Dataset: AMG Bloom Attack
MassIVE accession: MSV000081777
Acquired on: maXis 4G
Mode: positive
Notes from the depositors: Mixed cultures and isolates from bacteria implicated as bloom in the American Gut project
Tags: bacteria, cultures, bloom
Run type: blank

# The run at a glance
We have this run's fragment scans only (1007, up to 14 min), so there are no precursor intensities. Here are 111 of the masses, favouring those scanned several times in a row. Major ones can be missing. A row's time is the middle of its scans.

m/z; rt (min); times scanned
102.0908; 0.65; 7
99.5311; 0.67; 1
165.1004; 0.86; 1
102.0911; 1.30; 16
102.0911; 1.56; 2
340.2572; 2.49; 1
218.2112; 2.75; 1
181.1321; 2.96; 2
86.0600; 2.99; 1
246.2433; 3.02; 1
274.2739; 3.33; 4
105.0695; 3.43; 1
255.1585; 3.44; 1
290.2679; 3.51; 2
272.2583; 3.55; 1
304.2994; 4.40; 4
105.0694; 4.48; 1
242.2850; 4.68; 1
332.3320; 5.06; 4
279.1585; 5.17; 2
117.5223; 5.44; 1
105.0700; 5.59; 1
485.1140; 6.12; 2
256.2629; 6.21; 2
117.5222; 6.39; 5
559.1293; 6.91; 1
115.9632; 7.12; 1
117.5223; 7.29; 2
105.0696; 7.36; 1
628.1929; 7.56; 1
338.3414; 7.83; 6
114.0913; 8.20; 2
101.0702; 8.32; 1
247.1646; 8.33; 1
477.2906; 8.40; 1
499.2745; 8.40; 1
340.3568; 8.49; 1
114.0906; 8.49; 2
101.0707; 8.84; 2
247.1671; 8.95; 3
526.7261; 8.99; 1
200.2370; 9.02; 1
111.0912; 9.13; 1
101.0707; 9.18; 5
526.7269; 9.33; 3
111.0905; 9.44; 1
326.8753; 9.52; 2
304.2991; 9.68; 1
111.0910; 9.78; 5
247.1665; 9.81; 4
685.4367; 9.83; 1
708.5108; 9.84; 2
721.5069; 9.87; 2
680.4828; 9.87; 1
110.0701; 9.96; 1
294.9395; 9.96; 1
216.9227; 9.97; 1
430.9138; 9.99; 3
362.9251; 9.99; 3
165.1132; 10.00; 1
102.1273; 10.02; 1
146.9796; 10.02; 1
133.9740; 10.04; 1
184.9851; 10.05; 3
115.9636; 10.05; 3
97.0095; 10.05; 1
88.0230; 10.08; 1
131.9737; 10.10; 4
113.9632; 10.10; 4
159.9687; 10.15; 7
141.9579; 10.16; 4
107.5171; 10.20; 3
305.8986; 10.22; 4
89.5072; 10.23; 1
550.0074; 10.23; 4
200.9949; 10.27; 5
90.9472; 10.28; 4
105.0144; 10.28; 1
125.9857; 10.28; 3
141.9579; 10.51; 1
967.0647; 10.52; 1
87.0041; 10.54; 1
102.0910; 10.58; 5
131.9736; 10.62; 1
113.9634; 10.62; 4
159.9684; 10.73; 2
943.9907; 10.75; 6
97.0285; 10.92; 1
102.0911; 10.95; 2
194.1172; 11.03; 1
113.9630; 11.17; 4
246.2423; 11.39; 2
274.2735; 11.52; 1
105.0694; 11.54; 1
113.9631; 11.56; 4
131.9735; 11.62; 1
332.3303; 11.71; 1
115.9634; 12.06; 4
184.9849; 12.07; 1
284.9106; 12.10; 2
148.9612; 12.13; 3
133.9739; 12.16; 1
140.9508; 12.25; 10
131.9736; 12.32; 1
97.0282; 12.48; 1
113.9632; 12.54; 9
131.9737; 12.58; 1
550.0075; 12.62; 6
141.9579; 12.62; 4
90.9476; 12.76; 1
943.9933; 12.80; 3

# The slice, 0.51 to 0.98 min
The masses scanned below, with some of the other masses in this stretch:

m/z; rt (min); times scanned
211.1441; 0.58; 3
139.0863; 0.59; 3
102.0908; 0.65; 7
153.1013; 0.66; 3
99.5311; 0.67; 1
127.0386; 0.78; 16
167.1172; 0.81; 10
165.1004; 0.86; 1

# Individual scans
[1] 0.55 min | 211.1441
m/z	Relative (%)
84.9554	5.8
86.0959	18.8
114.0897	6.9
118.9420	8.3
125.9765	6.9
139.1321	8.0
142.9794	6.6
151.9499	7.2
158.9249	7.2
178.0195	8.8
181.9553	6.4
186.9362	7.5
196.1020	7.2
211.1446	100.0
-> Ion formula probably C11H19N2O2+. A better scan would help confirm this.

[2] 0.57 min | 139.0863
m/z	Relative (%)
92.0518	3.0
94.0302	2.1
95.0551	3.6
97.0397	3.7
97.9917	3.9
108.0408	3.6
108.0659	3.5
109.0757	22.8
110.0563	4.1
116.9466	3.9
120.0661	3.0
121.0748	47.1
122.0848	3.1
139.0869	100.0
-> Likely formula C7H10N2O ([M+H]+, ion C7H11N2O+).
Assigned peaks: 139.0869: C7H11N2O+ (precursor) | 121.0748: C7H9N2+ | 109.0757: C6H9N2+ | 97.0397: C4H5N2O+ | 94.0302: C5H4NO+
Chance of each structure for C7H10N2O [M+H]+: 3-(2-methyl-1H-imidazol-5-yl)prop-2-en-1-ol, Cc1ncc(C=CCO)[nH]1: 11% | [2-(methylamino)-3-pyridinyl]methanol, CNc1ncccc1CO: 6% | 2-(5-methylpyrimidin-2-yl)ethanol, Cc1cnc(CCO)nc1: 5% | other: 78%

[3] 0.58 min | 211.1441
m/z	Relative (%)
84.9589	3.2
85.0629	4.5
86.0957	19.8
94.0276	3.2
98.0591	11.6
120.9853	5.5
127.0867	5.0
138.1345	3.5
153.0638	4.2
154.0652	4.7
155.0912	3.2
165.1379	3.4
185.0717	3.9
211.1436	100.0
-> Likely formula C11H18N2O2 ([M+H]+, ion C11H19N2O2+).
Assigned peaks: 211.1436: C11H19N2O2+ (precursor) | 165.1379: C10H17N2+ | 153.0638: C7H9N2O2+ | 127.0867: C6H11N2O+ | 98.0591: C5H8NO+ | 94.0276: C5H4NO+ | 86.0957: C5H12N+

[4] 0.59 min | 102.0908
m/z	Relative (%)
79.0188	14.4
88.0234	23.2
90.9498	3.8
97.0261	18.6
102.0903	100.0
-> Ion formula probably C5H12NO+. A better scan would help confirm this.

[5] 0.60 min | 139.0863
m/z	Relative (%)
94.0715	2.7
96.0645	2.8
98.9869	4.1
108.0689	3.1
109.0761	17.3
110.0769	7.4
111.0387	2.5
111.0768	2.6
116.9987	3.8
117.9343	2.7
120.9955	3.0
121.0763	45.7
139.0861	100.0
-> Likely formula C7H10N2O ([M+H]+, ion C7H11N2O+). A better scan would help confirm this.
Assigned peaks: 139.0861: C7H11N2O+ (precursor) | 121.0763: C7H9N2+ | 109.0761: C6H9N2+

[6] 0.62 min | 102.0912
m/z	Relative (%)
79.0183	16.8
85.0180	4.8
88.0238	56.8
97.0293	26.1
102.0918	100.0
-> Ion formula probably C5H12NO+. A better scan would help confirm this.

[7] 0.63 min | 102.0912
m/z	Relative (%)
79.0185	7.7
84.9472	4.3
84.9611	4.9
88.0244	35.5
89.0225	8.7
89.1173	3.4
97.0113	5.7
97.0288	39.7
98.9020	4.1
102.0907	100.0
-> Ion formula probably C5H12NO+. A better scan would help confirm this.

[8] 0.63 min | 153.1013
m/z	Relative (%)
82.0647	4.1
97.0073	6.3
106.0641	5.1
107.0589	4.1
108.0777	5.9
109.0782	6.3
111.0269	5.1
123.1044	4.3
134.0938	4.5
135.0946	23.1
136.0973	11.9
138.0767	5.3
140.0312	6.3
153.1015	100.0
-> Ion formula C8H13N2O+; adduct and structure open. A better scan would help confirm this.

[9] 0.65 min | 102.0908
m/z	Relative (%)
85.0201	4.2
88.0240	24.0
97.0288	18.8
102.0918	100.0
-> Ion formula probably C5H12NO+. A better scan would help confirm this.

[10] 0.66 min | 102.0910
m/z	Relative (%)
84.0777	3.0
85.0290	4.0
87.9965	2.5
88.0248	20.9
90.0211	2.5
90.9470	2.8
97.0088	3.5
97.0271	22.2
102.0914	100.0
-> Ion formula probably C5H12NO+.

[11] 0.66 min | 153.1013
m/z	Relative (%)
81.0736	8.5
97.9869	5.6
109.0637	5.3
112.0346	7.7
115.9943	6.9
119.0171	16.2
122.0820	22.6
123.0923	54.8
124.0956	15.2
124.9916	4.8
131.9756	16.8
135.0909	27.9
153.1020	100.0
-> Likely formula C8H12N2O ([M+H]+, ion C8H13N2O+). A better scan would help confirm this.
Assigned peaks: 153.1020: C8H13N2O+ (precursor) | 135.0909: C8H11N2+ | 123.0923: C7H11N2+ | 109.0637: C7H9O+

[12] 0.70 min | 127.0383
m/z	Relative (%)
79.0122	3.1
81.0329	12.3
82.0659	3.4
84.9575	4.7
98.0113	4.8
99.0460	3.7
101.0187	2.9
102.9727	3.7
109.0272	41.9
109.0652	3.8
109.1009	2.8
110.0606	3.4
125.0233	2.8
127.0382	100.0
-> Ion formula C6H7O3+; adduct and structure open. A better scan would help confirm this.
Assigned peaks: 127.0382: C6H7O3+ (precursor) | 109.0272: C6H5O2+ | 81.0329: C5H5O+

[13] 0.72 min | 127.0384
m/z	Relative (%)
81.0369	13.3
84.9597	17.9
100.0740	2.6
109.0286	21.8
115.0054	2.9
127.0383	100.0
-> Ion formula probably C6H7O3+.

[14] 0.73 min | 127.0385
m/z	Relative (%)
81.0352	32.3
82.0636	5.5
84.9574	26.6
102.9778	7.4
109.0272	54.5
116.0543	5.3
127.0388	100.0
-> Ion formula C6H7O3+; adduct and structure open. A better scan would help confirm this.

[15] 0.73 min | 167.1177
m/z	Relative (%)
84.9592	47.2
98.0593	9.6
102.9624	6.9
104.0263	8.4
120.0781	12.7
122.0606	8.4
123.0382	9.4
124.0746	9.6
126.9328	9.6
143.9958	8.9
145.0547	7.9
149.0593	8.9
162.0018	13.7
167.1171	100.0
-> Ion formula probably C9H15N2O+. A better scan would help confirm this.

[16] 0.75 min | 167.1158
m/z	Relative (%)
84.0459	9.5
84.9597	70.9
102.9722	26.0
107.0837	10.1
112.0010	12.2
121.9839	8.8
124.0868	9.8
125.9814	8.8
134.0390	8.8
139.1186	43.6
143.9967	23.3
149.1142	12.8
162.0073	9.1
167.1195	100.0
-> No formula scored well. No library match.

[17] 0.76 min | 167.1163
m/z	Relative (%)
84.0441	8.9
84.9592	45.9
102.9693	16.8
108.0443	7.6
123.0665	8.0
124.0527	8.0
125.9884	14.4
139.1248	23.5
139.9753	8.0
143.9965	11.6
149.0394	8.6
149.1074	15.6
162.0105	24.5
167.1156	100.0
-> Ion formula probably C9H15N2O+. A better scan would help confirm this.

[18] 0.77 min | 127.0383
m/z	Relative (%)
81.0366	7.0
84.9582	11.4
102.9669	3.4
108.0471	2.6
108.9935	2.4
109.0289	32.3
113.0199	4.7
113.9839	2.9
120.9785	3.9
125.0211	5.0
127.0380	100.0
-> Ion formula C6H7O3+; adduct and structure open. A better scan would help confirm this.

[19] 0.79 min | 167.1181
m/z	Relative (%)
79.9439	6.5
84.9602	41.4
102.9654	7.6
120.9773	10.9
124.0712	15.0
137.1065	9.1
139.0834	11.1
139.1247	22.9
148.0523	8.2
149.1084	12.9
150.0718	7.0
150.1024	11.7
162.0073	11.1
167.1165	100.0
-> Ion formula probably C9H15N2O+. A better scan would help confirm this.

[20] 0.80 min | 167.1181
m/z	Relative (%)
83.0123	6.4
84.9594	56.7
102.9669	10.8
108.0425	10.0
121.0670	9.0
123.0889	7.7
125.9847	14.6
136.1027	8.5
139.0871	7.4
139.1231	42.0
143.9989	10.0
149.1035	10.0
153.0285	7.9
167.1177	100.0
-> Ion formula probably C9H15N2O+. A better scan would help confirm this.

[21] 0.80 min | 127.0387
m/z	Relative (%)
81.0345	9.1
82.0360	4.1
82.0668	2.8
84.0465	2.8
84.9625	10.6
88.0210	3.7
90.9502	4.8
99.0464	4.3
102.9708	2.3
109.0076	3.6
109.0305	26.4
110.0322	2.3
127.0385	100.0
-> Ion formula C6H7O3+; adduct and structure open. A better scan would help confirm this.

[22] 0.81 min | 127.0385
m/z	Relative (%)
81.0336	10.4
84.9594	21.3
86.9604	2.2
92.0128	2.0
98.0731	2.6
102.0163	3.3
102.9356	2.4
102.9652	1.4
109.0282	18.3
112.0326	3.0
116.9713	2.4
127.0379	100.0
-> Ion formula C6H7O3+; adduct and structure open. A better scan would help confirm this.

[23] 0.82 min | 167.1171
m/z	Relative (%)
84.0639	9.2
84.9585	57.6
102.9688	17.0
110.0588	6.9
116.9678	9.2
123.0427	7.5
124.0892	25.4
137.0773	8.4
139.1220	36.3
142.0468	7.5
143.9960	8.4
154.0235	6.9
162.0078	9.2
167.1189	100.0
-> Ion formula probably C9H15N2O+. A better scan would help confirm this.

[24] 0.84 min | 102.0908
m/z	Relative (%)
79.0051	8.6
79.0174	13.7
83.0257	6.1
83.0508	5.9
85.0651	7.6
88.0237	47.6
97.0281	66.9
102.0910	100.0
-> Ion formula probably C5H12NO+. A better scan would help confirm this. Some main peaks are unassigned, so the spectrum may be mixed.

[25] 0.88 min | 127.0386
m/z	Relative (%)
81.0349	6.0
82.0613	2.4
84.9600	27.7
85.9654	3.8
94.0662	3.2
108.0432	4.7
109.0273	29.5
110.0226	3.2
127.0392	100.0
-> Ion formula C6H7O3+; adduct and structure open.

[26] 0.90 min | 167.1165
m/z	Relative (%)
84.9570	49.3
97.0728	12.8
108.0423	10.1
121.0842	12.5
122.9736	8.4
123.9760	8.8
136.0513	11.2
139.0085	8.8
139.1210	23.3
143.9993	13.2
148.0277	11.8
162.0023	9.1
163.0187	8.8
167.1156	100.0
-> Ion formula probably C9H15N2O+. A better scan would help confirm this.

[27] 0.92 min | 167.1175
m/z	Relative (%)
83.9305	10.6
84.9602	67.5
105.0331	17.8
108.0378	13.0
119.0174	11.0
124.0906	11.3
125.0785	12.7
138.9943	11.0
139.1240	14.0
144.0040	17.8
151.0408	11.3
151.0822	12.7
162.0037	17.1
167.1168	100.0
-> Ion formula probably C9H15N2O+. A better scan would help confirm this. Some main peaks are unassigned, so the spectrum may be mixed.

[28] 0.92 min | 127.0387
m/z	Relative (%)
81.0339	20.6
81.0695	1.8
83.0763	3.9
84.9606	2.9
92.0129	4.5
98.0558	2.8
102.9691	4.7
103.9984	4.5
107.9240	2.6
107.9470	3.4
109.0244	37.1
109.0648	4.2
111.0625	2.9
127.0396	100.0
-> Ion formula C6H7O3+; adduct and structure open.

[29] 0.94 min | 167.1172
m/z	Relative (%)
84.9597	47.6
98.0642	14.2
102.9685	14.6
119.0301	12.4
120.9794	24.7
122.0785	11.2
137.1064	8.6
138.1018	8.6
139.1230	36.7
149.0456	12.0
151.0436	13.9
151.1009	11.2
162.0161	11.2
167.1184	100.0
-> Ion formula probably C9H15N2O+. A better scan would help confirm this. Some main peaks are unassigned, so the spectrum may be mixed.

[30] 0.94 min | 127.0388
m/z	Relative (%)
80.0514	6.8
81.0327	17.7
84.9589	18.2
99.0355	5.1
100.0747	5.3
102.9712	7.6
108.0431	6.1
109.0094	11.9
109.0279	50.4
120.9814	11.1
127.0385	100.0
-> Ion formula C6H7O3+; adduct and structure open.

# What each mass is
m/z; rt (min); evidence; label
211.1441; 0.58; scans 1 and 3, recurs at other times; probably C11H18N2O2 [M+H]+ (perhaps background, or a peak's tail)
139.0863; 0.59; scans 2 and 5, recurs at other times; probably C7H10N2O [M+H]+ (perhaps background, or a peak's tail)
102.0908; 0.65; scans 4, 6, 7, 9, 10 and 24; tentatively C5H12NO+
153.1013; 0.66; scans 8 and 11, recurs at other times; probably C8H12N2O [M+H]+ (perhaps background, or a peak's tail)
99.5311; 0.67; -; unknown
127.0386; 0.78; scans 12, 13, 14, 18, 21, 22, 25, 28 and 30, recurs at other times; probably C6H7O3+ (perhaps background, or a peak's tail)
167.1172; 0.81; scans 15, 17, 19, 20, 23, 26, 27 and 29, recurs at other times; tentatively C9H15N2O+ (perhaps background, or a peak's tail)
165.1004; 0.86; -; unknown